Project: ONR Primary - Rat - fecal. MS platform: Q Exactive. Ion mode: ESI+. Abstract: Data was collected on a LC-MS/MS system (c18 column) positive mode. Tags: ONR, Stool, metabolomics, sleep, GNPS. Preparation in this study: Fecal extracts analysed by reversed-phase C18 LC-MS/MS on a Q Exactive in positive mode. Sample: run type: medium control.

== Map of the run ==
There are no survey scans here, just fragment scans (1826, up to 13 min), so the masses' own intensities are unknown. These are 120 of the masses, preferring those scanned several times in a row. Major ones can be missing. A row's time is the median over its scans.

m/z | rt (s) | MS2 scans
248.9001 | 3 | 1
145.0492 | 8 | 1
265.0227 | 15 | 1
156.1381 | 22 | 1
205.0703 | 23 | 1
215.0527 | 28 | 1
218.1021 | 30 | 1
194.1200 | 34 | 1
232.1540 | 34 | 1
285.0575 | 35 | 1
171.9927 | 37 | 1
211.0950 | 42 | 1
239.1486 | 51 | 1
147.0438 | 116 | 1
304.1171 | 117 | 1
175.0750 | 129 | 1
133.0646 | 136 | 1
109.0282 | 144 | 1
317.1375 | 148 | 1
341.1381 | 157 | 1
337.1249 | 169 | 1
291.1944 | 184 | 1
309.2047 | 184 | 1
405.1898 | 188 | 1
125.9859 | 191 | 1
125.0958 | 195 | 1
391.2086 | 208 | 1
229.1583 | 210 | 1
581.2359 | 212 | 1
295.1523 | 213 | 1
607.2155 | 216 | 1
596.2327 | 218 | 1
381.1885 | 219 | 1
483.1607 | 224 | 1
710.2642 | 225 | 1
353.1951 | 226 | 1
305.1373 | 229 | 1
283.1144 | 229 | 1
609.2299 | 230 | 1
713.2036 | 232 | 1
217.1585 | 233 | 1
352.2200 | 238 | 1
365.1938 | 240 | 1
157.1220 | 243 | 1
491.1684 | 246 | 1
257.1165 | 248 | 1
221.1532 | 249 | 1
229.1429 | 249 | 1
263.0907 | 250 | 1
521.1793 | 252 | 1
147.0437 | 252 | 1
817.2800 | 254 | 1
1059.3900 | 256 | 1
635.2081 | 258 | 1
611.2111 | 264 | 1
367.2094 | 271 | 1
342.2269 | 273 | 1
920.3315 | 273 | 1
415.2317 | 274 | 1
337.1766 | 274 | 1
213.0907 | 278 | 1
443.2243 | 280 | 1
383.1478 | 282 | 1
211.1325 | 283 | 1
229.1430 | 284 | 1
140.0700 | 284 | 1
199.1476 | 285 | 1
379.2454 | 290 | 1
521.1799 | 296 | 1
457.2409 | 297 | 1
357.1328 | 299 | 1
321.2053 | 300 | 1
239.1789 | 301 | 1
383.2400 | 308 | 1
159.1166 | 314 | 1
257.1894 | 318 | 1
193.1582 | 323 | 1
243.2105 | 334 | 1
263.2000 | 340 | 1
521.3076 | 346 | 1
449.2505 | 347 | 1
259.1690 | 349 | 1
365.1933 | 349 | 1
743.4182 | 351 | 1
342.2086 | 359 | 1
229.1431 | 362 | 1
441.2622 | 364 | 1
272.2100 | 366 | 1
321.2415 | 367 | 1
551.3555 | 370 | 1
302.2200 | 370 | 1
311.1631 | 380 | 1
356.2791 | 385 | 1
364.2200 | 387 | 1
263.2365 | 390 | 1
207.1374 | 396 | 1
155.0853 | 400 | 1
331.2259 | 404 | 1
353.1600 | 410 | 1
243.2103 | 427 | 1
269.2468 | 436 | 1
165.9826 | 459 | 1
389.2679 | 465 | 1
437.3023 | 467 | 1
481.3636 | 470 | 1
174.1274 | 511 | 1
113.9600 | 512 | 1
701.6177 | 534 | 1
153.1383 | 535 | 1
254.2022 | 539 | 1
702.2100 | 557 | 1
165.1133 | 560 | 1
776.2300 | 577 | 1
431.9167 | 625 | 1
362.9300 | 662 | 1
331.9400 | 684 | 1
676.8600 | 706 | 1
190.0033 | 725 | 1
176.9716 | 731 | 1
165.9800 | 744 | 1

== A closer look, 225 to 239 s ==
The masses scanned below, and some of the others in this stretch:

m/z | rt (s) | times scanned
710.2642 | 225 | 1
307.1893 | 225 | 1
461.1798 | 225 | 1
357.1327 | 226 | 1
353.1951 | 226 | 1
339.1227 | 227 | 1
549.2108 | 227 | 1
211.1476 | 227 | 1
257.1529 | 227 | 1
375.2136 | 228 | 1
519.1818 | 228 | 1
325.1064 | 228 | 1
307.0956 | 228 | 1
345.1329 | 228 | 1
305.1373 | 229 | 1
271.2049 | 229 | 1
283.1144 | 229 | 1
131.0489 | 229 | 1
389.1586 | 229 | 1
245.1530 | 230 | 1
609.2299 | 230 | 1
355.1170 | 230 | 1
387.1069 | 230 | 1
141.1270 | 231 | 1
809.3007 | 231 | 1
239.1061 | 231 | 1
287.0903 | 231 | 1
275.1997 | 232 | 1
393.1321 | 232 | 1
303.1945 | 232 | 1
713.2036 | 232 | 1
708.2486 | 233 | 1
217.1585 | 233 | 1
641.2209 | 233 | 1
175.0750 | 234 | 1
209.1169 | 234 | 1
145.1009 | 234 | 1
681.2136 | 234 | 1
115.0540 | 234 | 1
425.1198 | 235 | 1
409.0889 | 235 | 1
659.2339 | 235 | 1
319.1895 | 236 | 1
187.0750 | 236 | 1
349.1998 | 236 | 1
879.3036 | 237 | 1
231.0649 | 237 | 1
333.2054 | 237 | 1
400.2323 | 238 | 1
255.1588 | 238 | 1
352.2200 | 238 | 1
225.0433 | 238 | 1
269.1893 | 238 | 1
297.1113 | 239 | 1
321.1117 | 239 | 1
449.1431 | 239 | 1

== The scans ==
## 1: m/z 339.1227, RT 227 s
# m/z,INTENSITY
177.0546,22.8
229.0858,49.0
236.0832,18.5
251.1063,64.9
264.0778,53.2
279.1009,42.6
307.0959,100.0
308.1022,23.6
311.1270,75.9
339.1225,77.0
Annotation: The ion is C20H19O5+. Confidence 1.00.
Annotated peaks: 339.1225: precursor; 311.1270: C19H19O4+; 307.0959: C19H15O4+; 279.1009: C18H15O3+; 264.0778: C17H12O3+•; 251.1063: C17H15O2+; 236.0832: C16H12O2+•; 229.0858: C14H13O3+; 177.0546: C10H9O3+

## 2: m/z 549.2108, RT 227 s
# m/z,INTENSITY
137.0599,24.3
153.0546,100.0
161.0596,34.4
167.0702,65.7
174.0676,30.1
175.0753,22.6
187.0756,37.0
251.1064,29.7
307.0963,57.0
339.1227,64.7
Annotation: Tentative composition C31H33O9+. Confidence 0.74.
Annotated peaks: 339.1227: C20H19O5+; 307.0963: C19H15O4+; 251.1064: C17H15O2+; 187.0756: C12H11O2+; 175.0753: C11H11O2+; 174.0676: C11H10O2+•; 167.0702: C9H11O3+; 161.0596: C10H9O2+; 153.0546: C8H9O3+; 137.0599: C8H9O2+

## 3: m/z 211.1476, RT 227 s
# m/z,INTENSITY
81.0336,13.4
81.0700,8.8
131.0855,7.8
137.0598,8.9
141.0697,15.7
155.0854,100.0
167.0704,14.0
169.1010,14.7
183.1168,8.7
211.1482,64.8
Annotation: The ion is C16H19+. Confidence 0.98.
Annotated peaks: 211.1482: precursor; 183.1168: C14H15+; 169.1010: C13H13+; 155.0854: C12H11+; 141.0697: C11H9+; 131.0855: C10H11+; 81.0700: C6H9+

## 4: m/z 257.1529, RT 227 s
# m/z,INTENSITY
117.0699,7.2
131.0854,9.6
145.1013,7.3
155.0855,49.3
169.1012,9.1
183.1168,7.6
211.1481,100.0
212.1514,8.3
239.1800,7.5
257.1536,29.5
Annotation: Ion C17H21O2+, likely [M+H]+ of C17H20O2; structure open. Confidence 0.91.
Annotated peaks: 257.1536: precursor; 211.1481: C16H19+; 183.1168: C14H15+; 169.1012: C13H13+; 155.0855: C12H11+; 145.1013: C11H13+; 131.0854: C10H11+; 117.0699: C9H9+

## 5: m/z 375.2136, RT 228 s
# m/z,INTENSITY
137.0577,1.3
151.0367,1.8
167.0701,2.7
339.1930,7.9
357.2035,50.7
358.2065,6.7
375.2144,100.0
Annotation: Ion C20H32NaO5+, likely [M+Na]+ of C20H32O5; structure open. Confidence 0.99.
Annotated peaks: 375.2144: precursor; 357.2035: C20H30NaO4+; 167.0701: C9H11O3+
Possible structures for C20H32O5 [M+Na]+ (probability): 14% Prostaglandin E2, CCCCCC(O)C=CC1C(O)CC(=O)C1CC=CCCCC(=O)O; 11% PGI2, CCCCCC(O)C=CC1C(O)CC2OC(=CCCCC(=O)O)CC21; 5% CC1=CC(=O)CC(C)(O)C2C(O)CC(C)(O)C2C(=O)C(C(C)C)CC1; 70% something else

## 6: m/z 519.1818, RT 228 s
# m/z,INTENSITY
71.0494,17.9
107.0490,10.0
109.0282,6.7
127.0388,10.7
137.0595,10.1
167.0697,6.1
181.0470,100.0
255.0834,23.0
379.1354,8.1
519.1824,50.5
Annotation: Tentative composition C24H32NaO11+. Confidence 0.85.
Annotated peaks: 519.1824: precursor; 379.1354: C17H24NaO8+; 255.0834: C10H16NaO6+; 181.0470: C7H10NaO4+; 167.0697: C9H11O3+; 137.0595: C8H9O2+; 127.0388: C6H7O3+; 109.0282: C6H5O2+; 107.0490: C7H7O+; 71.0494: C4H7O+

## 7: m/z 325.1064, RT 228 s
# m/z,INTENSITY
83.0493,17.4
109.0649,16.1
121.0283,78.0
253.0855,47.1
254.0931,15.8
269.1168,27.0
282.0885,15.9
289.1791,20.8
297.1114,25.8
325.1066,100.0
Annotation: The ion is C19H17O5+. Confidence 0.99.
Annotated peaks: 325.1066: precursor; 297.1114: C18H17O4+; 282.0885: C17H14O4+•; 269.1168: C17H17O3+; 254.0931: C16H14O3+•; 253.0855: C16H13O3+; 121.0283: C7H5O2+; 109.0649: C7H9O+; 83.0493: C5H7O+

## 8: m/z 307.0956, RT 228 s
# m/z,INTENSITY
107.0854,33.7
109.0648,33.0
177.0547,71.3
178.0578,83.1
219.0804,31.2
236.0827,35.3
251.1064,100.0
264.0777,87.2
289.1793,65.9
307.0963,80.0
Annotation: Tentative composition C19H15O4+. Confidence 0.90.
Annotated peaks: 307.0963: precursor; 264.0777: C17H12O3+•; 251.1064: C17H15O2+; 236.0827: C16H12O2+•; 219.0804: C16H11O+; 177.0547: C10H9O3+; 109.0648: C7H9O+

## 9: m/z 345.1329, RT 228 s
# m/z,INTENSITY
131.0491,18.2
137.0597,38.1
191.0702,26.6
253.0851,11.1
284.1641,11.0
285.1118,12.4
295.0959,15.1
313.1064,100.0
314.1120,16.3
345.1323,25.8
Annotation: The ion is C19H21O6+. Confidence 0.99.
Annotated peaks: 345.1323: precursor; 313.1064: C18H17O5+; 295.0959: C18H15O4+; 285.1118: C17H17O4+; 253.0851: C16H13O3+; 191.0702: C11H11O3+; 137.0597: C8H9O2+; 131.0491: C9H7O+

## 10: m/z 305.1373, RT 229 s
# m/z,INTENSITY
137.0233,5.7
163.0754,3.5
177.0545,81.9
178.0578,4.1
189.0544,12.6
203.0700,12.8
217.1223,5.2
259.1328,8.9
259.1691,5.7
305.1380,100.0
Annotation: Ion C17H21O5+, likely [M+H]+ of C17H20O5; structure open. Confidence 0.99. Likely class: Prenol lipids.
Annotated peaks: 305.1380: precursor; 259.1328: C16H19O3+; 217.1223: C14H17O2+; 203.0700: C12H11O3+; 189.0544: C11H9O3+; 177.0545: C10H9O3+; 163.0754: C10H11O2+; 137.0233: C7H5O3+
Possible structures for C17H20O5 [M+H]+ (probability): 9% CC1(C(=O)O)CCCC2(C)c3cc(O)c(O)cc3C(=O)CC12 (in silico); 6% CC1(C(=O)O)CCCC2(C)c3ccc(O)c(O)c3C(=O)CC12 (in silico); 85% something else

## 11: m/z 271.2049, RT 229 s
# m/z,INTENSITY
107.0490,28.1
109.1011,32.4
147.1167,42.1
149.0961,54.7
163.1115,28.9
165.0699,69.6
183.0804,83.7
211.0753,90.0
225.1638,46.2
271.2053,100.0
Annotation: The ion is C19H27O+. Confidence 1.00.
Annotated peaks: 271.2053: precursor; 225.1638: C17H21+; 163.1115: C11H15O+; 149.0961: C10H13O+; 147.1167: C11H15+; 109.1011: C8H13+; 107.0490: C7H7O+

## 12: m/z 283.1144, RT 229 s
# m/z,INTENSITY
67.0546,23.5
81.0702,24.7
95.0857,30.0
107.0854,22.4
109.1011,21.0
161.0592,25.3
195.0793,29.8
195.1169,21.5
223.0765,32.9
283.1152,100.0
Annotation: Tentative composition C12H20NaO6+. This spectrum alone may not be enough to confirm it. Confidence 0.66.
Annotated peaks: 283.1152: precursor; 161.0592: C10H9O2+; 109.1011: C8H13+; 107.0854: C8H11+; 95.0857: C7H11+; 81.0702: C6H9+; 67.0546: C5H7+

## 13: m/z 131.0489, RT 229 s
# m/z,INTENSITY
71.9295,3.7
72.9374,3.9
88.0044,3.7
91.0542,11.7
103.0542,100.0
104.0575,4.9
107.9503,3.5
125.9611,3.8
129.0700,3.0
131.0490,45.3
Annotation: The ion is C9H7O+. Confidence 1.00. Likely class: Cinnamic acids and derivatives.
Annotated peaks: 131.0490: precursor; 103.0542: C8H7+

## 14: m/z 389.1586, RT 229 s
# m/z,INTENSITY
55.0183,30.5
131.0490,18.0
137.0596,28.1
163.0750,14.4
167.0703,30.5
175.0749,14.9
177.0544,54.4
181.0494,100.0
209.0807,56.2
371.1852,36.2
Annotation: Ion C21H25O7+, likely [M+H]+ of C21H24O7; structure open. Confidence 0.73. Likely class: Furanoid lignans.
Annotated peaks: 209.0807: C11H13O4+; 181.0494: C9H9O4+; 177.0544: C10H9O3+; 175.0749: C11H11O2+; 167.0703: C9H11O3+; 163.0750: C10H11O2+; 137.0596: C8H9O2+; 131.0490: C9H7O+; 55.0183: C3H3O+
Possible structures for C21H24O7 [M+H]+ (probability): 12% Medioresil, COc1cc(C2OCC3C(c4cc(OC)c(O)c(OC)c4)OCC23)ccc1O; 11% COc1cc(CC2COCC2C(=O)c2cc(OC)c(O)c(OC)c2)ccc1O (in silico); 77% something else

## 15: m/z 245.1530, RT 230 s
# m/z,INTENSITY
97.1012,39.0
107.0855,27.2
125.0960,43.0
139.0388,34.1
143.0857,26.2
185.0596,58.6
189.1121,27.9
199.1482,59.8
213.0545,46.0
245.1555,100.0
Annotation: Precursor loses CH2O2 to 199.1482. By mass alone: 143.0857 C11H11+, 125.0960 C8H13O+, 107.0855 C8H11+, 97.1012 C7H13+. No confident formula. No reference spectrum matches.

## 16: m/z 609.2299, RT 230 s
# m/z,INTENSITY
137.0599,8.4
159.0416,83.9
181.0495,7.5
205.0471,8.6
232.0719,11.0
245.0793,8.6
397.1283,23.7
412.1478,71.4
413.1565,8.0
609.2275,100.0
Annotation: [M+Na]+ of C31H38O11; a weak lead is COc1cc(CC2COC(c3cc(OC)c(OC(CO)C(O)c4ccc(O)c(OC)c4)c(OC)c3)C2CO)ccc1O or something close to it. Confidence 0.51.
Annotated peaks: 609.2275: precursor; 413.1565: C21H26NaO7+; 412.1478: C21H25NaO7+•; 397.1283: C22H21O7+; 232.0719: C13H12O4+•; 205.0471: C9H10NaO4+; 181.0495: C9H9O4+; 159.0416: C8H8NaO2+; 137.0599: C8H9O2+
Possible structures for C31H38O11 [M+Na]+ (probability): 25% COc1cc(CC2COC(c3cc(OC)c(OC(CO)C(O)c4ccc(O)c(OC)c4)c(OC)c3)C2CO)ccc1O; 24% COc1cc(C(O)C(CO)Oc2c(OC)cc(C3Oc4c(OC)cc(CCCO)cc4C3CO)cc2OC)ccc1O; 51% something else

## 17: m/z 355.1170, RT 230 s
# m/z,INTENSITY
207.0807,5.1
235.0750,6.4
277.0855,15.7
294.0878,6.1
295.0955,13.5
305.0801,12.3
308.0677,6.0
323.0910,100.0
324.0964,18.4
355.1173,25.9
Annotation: The ion is C20H19O6+. Confidence 0.98.
Annotated peaks: 355.1173: precursor; 323.0910: C19H15O5+; 305.0801: C19H13O4+; 295.0955: C18H15O4+; 277.0855: C18H13O3+; 235.0750: C16H11O2+; 207.0807: C15H11O+
Possible structures for C20H18O6 [M+H]+ (probability): 10% COC1=C(c2ccc(O)cc2)C2(CO2)C(OC)(c2ccc(O)cc2)C1=O; 90% something else

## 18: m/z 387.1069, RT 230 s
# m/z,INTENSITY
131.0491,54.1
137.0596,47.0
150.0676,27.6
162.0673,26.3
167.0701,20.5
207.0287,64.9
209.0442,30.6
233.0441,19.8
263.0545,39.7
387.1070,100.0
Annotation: Ion C20H19O8+, likely [M+H]+ of C20H18O8; structure open. Confidence 0.98. Likely class: Coumarinolignans.
Annotated peaks: 387.1070: precursor; 263.0545: C13H11O6+; 233.0441: C12H9O5+; 209.0442: C10H9O5+; 207.0287: C10H7O5+; 167.0701: C9H11O3+; 162.0673: C10H10O2+•; 150.0676: C9H10O2+•; 137.0596: C8H9O2+; 131.0491: C9H7O+
Possible structures for C20H18O8 [M+H]+ (probability): 13% Cleomiscosin B, COc1cc(C2Oc3c(c(OC)cc4ccc(=O)oc34)OC2CO)ccc1O; 12% Cleomiscosin A, COc1cc(C2Oc3c(OC)cc4ccc(=O)oc4c3OC2CO)ccc1O; 75% something else

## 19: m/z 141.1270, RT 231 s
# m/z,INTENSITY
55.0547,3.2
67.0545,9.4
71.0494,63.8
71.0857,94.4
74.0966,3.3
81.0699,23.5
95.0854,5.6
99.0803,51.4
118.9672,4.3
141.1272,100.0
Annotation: Ion C9H17O+, likely [M+H]+ of C9H16O; structure open. Confidence 0.75.
Annotated peaks: 141.1272: precursor; 99.0803: C6H11O+; 95.0854: C7H11+; 81.0699: C6H9+; 71.0857: C5H11+; 71.0494: C4H7O+; 67.0545: C5H7+
Possible structures for C9H16O [M+H]+ (probability): 12% 1-Nonen-4-one, C=CCC(=O)CCCCC; 88% something else

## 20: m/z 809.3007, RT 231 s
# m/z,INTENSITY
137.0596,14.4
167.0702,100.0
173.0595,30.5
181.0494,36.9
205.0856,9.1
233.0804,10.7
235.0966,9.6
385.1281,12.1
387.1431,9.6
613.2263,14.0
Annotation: Ion C42H49O16+, likely [M+H]+ of C42H48O16; structure open. Confidence 0.94.
Annotated peaks: 613.2263: C32H37O12+; 387.1431: C21H23O7+; 385.1281: C21H21O7+; 235.0966: C13H15O4+; 233.0804: C13H13O4+; 205.0856: C12H13O3+; 181.0494: C9H9O4+; 173.0595: C11H9O2+; 167.0702: C9H11O3+; 137.0596: C8H9O2+

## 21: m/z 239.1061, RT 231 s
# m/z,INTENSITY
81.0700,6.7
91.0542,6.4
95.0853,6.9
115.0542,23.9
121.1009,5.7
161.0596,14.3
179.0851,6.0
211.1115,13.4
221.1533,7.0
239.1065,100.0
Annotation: The ion is C16H15O2+. Confidence 1.00.
Annotated peaks: 239.1065: precursor; 211.1115: C15H15O+; 179.0851: C14H11+; 161.0596: C10H9O2+; 115.0542: C9H7+; 91.0542: C7H7+; 81.0700: C6H9+

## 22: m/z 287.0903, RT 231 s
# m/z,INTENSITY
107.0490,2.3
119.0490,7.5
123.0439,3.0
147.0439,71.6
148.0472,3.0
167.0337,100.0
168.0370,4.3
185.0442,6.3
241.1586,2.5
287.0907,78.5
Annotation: [M+H]+ of Sakuranetin (C16H14O5); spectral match. COc1cc(O)c2c(c1)OC(c1ccc(O)cc1)CC2=O. Class: Phenylpropanoids and polyketides / Flavonoids.
Annotated peaks: 287.0907: precursor; 167.0337: C8H7O4+; 147.0439: C9H7O2+; 123.0439: C7H7O2+; 119.0490: C8H7O+

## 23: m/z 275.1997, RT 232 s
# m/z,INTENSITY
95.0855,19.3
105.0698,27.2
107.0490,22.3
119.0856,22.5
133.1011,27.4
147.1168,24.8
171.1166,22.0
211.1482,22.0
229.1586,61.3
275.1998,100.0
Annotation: The ion is C18H27O2+. Confidence 1.00.
Annotated peaks: 275.1998: precursor; 229.1586: C16H21O+; 211.1482: C16H19+; 171.1166: C13H15+; 147.1168: C11H15+; 133.1011: C10H13+; 119.0856: C9H11+; 107.0490: C7H7O+; 105.0698: C8H9+; 95.0855: C7H11+

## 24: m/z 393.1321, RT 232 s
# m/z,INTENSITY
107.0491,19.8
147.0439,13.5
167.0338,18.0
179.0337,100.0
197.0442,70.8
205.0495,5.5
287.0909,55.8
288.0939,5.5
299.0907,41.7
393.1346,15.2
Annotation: Ion C23H21O6+, likely [M+H]+ of C23H20O6; structure open. Confidence 0.99. Likely class: Diarylheptanoids.
Annotated peaks: 393.1346: precursor; 299.0907: C17H15O5+; 287.0909: C16H15O5+; 205.0495: C11H9O4+; 197.0442: C9H9O5+; 179.0337: C9H7O4+; 167.0338: C8H7O4+; 147.0439: C9H7O2+; 107.0491: C7H7O+
Possible structures for C23H20O6 [M+H]+ (probability): 17% COc1cc(O)c(Cc2ccccc2O)c(O)c1C(=O)C=Cc1ccc(O)cc1; 14% methylphelligrin A, COc1cc2c(c(O)c1Cc1ccccc1O)C(=O)CC(c1ccc(O)cc1)O2; 11% Methylphelligrin B, COc1cc(O)c2c(c1Cc1ccccc1O)OC(c1ccc(O)cc1)CC2=O; 10% COc1cc(O)c(Cc2ccccc2O)c2c1C(=O)CC(c1ccc(O)cc1)O2 (in silico); 48% something else

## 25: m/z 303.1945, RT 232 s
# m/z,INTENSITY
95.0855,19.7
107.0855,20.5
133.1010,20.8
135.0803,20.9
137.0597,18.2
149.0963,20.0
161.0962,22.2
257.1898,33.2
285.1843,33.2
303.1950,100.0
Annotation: The ion is C19H27O3+. Confidence 1.00.
Annotated peaks: 303.1950: precursor; 285.1843: C19H25O2+; 257.1898: C18H25O+; 161.0962: C11H13O+; 149.0963: C10H13O+; 137.0597: C8H9O2+; 135.0803: C9H11O+; 133.1010: C10H13+; 107.0855: C8H11+; 95.0855: C7H11+

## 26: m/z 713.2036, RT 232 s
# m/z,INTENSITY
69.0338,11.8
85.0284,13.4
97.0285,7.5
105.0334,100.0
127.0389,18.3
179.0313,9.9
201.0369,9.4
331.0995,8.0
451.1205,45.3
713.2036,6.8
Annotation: Ion C33H38NaO16+, likely [M+Na]+ of C33H38O16; structure open. Confidence 0.91. Likely class: Organooxygen compounds. Another ion of the same compound would help confirm this.
Annotated peaks: 713.2036: precursor; 451.1205: C19H24NaO11+; 331.0995: C12H20NaO9+; 201.0369: C6H10NaO6+; 179.0313: C7H8NaO4+; 127.0389: C6H7O3+; 105.0334: C7H5O+; 97.0285: C5H5O2+; 85.0284: C4H5O2+; 69.0338: C4H5O+

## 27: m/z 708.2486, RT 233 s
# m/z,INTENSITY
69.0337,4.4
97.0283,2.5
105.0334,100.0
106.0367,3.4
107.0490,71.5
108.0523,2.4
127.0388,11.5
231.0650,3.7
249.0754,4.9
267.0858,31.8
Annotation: Elutes with scan 26, and the two masses fit one molecule, C33H38O16, as [M+Na]+ there and [M+NH4]+ here. The ion is then C33H42NO16+.
Annotated peaks: 267.0858: C13H15O6+; 249.0754: C13H13O5+; 127.0388: C6H7O3+; 107.0490: C7H7O+; 105.0334: C7H5O+; 69.0337: C4H5O+

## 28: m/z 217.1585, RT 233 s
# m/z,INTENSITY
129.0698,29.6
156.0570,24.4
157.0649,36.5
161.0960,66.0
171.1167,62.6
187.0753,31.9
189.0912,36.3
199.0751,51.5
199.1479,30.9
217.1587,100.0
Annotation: The ion is C15H21O+. Confidence 1.00.
Annotated peaks: 217.1587: precursor; 199.1479: C15H19+; 171.1167: C13H15+; 161.0960: C11H13O+; 129.0698: C10H9+

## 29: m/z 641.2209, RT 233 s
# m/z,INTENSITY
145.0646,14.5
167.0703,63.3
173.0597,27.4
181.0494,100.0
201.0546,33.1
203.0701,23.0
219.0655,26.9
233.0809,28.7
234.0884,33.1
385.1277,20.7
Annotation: Ion C33H37O13+, likely [M+H]+ of C33H36O13; structure open. Confidence 0.78. Likely class: Furanoid lignans.
Annotated peaks: 385.1277: C21H21O7+; 234.0884: C13H14O4+•; 233.0809: C13H13O4+; 219.0655: C12H11O4+; 203.0701: C12H11O3+; 201.0546: C12H9O3+; 181.0494: C9H9O4+; 173.0597: C11H9O2+; 167.0703: C9H11O3+; 145.0646: C10H9O+

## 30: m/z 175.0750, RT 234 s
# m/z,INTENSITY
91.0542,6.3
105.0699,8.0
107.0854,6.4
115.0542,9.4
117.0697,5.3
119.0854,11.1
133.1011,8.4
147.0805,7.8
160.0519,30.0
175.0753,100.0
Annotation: The ion is C11H11O2+. Confidence 1.00.
Annotated peaks: 175.0753: precursor; 160.0519: C10H8O2+•; 147.0805: C10H11O+; 119.0854: C9H11+; 117.0697: C9H9+; 115.0542: C9H7+; 105.0699: C8H9+; 91.0542: C7H7+

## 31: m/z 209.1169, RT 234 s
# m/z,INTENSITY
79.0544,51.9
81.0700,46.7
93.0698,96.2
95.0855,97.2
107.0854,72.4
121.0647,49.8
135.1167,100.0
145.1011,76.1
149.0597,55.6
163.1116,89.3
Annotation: The ion is C12H17O3+. Confidence 1.00.
Annotated peaks: 163.1116: C11H15O+; 149.0597: C9H9O2+; 145.1011: C11H13+; 135.1167: C10H15+; 121.0647: C8H9O+; 107.0854: C8H11+; 95.0855: C7H11+; 93.0698: C7H9+; 81.0700: C6H9+; 79.0544: C6H7+

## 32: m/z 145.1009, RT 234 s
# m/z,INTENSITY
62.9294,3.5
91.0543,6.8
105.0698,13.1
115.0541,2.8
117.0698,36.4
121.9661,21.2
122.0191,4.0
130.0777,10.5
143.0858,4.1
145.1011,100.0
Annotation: The ion is C11H13+. Confidence 1.00.
Annotated peaks: 145.1011: precursor; 130.0777: C10H10+•; 117.0698: C9H9+; 115.0541: C9H7+; 105.0698: C8H9+; 91.0543: C7H7+

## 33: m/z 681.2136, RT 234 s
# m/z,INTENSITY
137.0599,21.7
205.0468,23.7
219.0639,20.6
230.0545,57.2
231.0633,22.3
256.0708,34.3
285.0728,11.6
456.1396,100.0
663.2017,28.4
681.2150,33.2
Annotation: Ion C33H38NaO14+, likely [M+Na]+ of C33H38O14; structure open. Confidence 0.92.
Annotated peaks: 681.2150: precursor; 285.0728: C14H14NaO5+; 256.0708: C13H13NaO4+•; 231.0633: C11H12NaO4+; 230.0545: C11H11NaO4+•; 205.0468: C9H10NaO4+; 137.0599: C8H9O2+

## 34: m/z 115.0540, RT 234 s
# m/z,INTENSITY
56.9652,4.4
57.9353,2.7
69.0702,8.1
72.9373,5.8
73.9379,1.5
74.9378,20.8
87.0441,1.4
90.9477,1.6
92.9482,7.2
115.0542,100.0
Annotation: The ion is C9H7+. May be an in-source fragment.

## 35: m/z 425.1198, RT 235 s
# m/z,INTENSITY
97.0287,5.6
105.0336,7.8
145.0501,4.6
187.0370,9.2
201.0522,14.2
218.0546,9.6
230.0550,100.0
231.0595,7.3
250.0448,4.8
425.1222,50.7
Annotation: Ion C21H22NaO8+, likely [M+Na]+ of C21H22O8; structure open. Confidence 0.95. Likely class: Organooxygen compounds.
Annotated peaks: 425.1222: precursor; 230.0550: C11H11NaO4+•; 201.0522: C10H10NaO3+; 187.0370: C9H8NaO3+; 145.0501: C6H9O4+; 105.0336: C7H5O+; 97.0287: C5H5O2+
Possible structures for C21H22O8 [M+Na]+ (probability): 20% COc1cc(C(=O)C(CO)Oc2c(OC)cc(C=CC=O)cc2OC)ccc1O (in silico); 80% something else

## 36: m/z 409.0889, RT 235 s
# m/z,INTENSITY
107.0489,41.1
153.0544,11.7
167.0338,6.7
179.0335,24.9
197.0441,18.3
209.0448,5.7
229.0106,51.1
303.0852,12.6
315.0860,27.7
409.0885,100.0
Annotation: Comes out with scan 18, and together they fit one molecule, C20H18O8, as [M+H]+ there and [M+Na]+ here. Likely Cleomiscosin A, COc1cc(C2Oc3c(OC)cc4ccc(=O)oc4c3OC2CO)ccc1O or a close isomer (C20H18O8, [M+Na]+). Confidence 0.78. Likely class: Coumarinolignans.
Annotated peaks: 409.0885: precursor; 315.0860: C17H15O6+; 303.0852: C16H15O6+; 229.0106: C10H6NaO5+; 209.0448: C10H9O5+; 197.0441: C9H9O5+; 179.0335: C9H7O4+; 167.0338: C8H7O4+; 153.0544: C8H9O3+; 107.0489: C7H7O+
Possible structures for C20H18O8 [M+Na]+ (probability): 19% Cleomiscosin A, COc1cc(C2Oc3c(OC)cc4ccc(=O)oc4c3OC2CO)ccc1O; 6% Cleomiscosin B, COc1cc(C2Oc3c(c(OC)cc4ccc(=O)oc34)OC2CO)ccc1O; 75% something else

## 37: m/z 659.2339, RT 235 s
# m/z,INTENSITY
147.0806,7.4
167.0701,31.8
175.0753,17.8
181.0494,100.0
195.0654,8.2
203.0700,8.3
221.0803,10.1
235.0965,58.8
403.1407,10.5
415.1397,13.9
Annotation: Appears at about the same time as scan 33, and the two masses fit one molecule, C33H38O14, as [M+Na]+ there and [M+H]+ here. So this ion is probably C33H39O14+.
Annotated peaks: 415.1397: C22H23O8+; 235.0965: C13H15O4+; 221.0803: C12H13O4+; 203.0700: C12H11O3+; 195.0654: C10H11O4+; 181.0494: C9H9O4+; 175.0753: C11H11O2+; 167.0701: C9H11O3+; 147.0806: C10H11O+

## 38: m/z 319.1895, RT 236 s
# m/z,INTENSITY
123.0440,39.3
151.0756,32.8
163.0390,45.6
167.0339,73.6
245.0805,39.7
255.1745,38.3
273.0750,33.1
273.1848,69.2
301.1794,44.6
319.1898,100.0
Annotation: The ion is C19H27O4+. Confidence 1.00.
Annotated peaks: 319.1898: precursor; 301.1794: C19H25O3+; 273.1848: C18H25O2+; 255.1745: C18H23O+; 167.0339: C8H7O4+; 163.0390: C9H7O3+; 151.0756: C9H11O2+; 123.0440: C7H7O2+

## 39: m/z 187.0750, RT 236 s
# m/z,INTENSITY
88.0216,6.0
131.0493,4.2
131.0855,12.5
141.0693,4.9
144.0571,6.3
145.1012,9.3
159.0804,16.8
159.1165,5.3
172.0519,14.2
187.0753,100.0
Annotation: The ion is C12H11O2+. Confidence 1.00.
Annotated peaks: 187.0753: precursor; 172.0519: C11H8O2+•; 159.0804: C11H11O+; 144.0571: C10H8O+•; 141.0693: C11H9+; 131.0855: C10H11+; 131.0493: C9H7O+

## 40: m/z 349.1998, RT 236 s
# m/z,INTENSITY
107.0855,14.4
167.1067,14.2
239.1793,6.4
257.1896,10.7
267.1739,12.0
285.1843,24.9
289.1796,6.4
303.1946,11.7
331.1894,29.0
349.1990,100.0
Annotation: Ion C20H29O5+, likely [M+H]+ of C20H28O5; structure open. Confidence 0.89.
Annotated peaks: 349.1990: precursor; 331.1894: C20H27O4+; 303.1946: C19H27O3+; 289.1796: C18H25O3+; 285.1843: C19H25O2+; 267.1739: C19H23O+; 257.1896: C18H25O+; 239.1793: C18H23+; 167.1067: C10H15O2+; 107.0855: C8H11+

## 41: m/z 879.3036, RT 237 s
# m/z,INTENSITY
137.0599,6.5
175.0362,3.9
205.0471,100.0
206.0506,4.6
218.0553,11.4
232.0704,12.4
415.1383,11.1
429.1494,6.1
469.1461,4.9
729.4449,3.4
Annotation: Tentative composition C43H52NaO18+. Confidence 0.66.
Annotated peaks: 469.1461: C23H26NaO9+; 429.1494: C30H21O3+; 415.1383: C22H23O8+; 232.0704: C11H13NaO4+•; 218.0553: C10H11NaO4+•; 205.0471: C9H10NaO4+; 137.0599: C8H9O2+

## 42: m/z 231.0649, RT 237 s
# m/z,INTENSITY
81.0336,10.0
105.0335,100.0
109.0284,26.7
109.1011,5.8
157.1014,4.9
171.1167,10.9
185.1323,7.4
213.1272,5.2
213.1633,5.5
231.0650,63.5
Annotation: The ion is C13H11O4+. Confidence 0.99.
Annotated peaks: 231.0650: precursor; 109.0284: C6H5O2+; 105.0335: C7H5O+; 81.0336: C5H5O+
Possible structures for C13H10O4 [M+H]+ (probability): 5% (4-oxopyran-2-yl)methyl benzoate, O=C(OCc1cc(=O)cco1)c1ccccc1; 5% (5-formylfuran-2-yl)methyl benzoate, O=Cc1ccc(COC(=O)c2ccccc2)o1; 90% something else

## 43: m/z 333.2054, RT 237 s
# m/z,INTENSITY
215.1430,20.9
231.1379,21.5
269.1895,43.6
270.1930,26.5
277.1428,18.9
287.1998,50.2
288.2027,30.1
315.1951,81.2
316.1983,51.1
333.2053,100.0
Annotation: The ion is C20H29O4+. Confidence 1.00.
Annotated peaks: 333.2053: precursor; 315.1951: C20H27O3+; 287.1998: C19H27O2+; 277.1428: C16H21O4+; 269.1895: C19H25O+; 231.1379: C15H19O2+; 215.1430: C15H19O+

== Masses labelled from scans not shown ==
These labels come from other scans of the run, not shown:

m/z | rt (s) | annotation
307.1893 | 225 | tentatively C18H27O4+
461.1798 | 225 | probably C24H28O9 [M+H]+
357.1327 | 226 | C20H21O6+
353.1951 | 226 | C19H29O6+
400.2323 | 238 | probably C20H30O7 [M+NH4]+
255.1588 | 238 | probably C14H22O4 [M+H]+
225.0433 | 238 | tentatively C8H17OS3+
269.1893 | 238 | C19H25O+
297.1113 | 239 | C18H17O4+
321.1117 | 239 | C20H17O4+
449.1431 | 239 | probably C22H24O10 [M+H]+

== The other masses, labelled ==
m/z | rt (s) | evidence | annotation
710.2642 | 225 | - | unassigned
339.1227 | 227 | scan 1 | C20H19O5+
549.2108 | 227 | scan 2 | tentatively C31H33O9+
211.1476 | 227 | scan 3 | C16H19+
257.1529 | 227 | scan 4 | probably C17H20O2 [M+H]+
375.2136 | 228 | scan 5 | probably C20H32O5 [M+Na]+
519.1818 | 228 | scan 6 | tentatively C24H32NaO11+
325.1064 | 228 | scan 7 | C19H17O5+
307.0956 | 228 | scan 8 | tentatively C19H15O4+
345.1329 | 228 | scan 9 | C19H21O6+
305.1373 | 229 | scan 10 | probably C17H20O5 [M+H]+
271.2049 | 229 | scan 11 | C19H27O+
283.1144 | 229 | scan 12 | tentatively C12H20NaO6+
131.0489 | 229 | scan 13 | C9H7O+
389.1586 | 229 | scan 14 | probably C21H24O7 [M+H]+
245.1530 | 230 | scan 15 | unassigned
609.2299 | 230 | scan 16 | tentatively COc1cc(CC2COC(c3cc(OC)c(OC(CO)C(O)c4ccc(O)c(OC)c4)c(OC)c3)C2CO)ccc1O or an isomer, C31H38O11 [M+Na]+
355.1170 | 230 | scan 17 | C20H19O6+
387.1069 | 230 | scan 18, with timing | probably [M+H]+ of the molecule that gives 409.0889 (likely Cleomiscosin A or an isomer)
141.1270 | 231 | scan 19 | probably C9H16O [M+H]+
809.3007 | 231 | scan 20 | probably C42H48O16 [M+H]+
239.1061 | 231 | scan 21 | C16H15O2+
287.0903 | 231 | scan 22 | putatively Sakuranetin, C16H14O5 [M+H]+
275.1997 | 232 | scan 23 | C18H27O2+
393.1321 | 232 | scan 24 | probably C23H20O6 [M+H]+
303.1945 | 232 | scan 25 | C19H27O3+
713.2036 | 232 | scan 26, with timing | probably [M+Na]+ of the molecule that gives 708.2486 (C33H38O16)
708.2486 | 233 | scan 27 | probably C33H38O16 [M+NH4]+
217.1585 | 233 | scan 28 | C15H21O+
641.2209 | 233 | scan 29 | probably C33H36O13 [M+H]+
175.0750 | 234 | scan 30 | C11H11O2+
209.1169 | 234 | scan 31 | C12H17O3+
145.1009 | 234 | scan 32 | C11H13+
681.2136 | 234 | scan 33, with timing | probably [M+Na]+ of the molecule that gives 659.2339 (C33H38O14)
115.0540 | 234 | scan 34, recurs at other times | probably C9H7+ (perhaps background, or a peak's tail)
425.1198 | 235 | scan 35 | probably C21H22O8 [M+Na]+
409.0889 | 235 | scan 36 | likely Cleomiscosin A or an isomer, C20H18O8 [M+Na]+
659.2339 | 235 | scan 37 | probably C33H38O14 [M+H]+
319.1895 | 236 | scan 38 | C19H27O4+
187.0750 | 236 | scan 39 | C12H11O2+
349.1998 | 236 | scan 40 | probably C20H28O5 [M+H]+
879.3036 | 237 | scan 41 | tentatively C43H52NaO18+
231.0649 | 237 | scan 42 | C13H11O4+
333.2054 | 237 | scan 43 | C20H29O4+
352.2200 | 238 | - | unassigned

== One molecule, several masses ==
- At 233 s, 2 masses probably come from one molecule, C33H38O16: 708.2486 [M+NH4]+ and 713.2036 [M+Na]+.
- At 235 s, 2 masses probably come from one molecule, likely Cleomiscosin A or an isomer (C20H18O8): 409.0889 [M+Na]+ and 387.1069 [M+H]+.
- At 235 s, 2 masses probably come from one molecule, C33H38O14: 659.2339 [M+H]+ and 681.2136 [M+Na]+.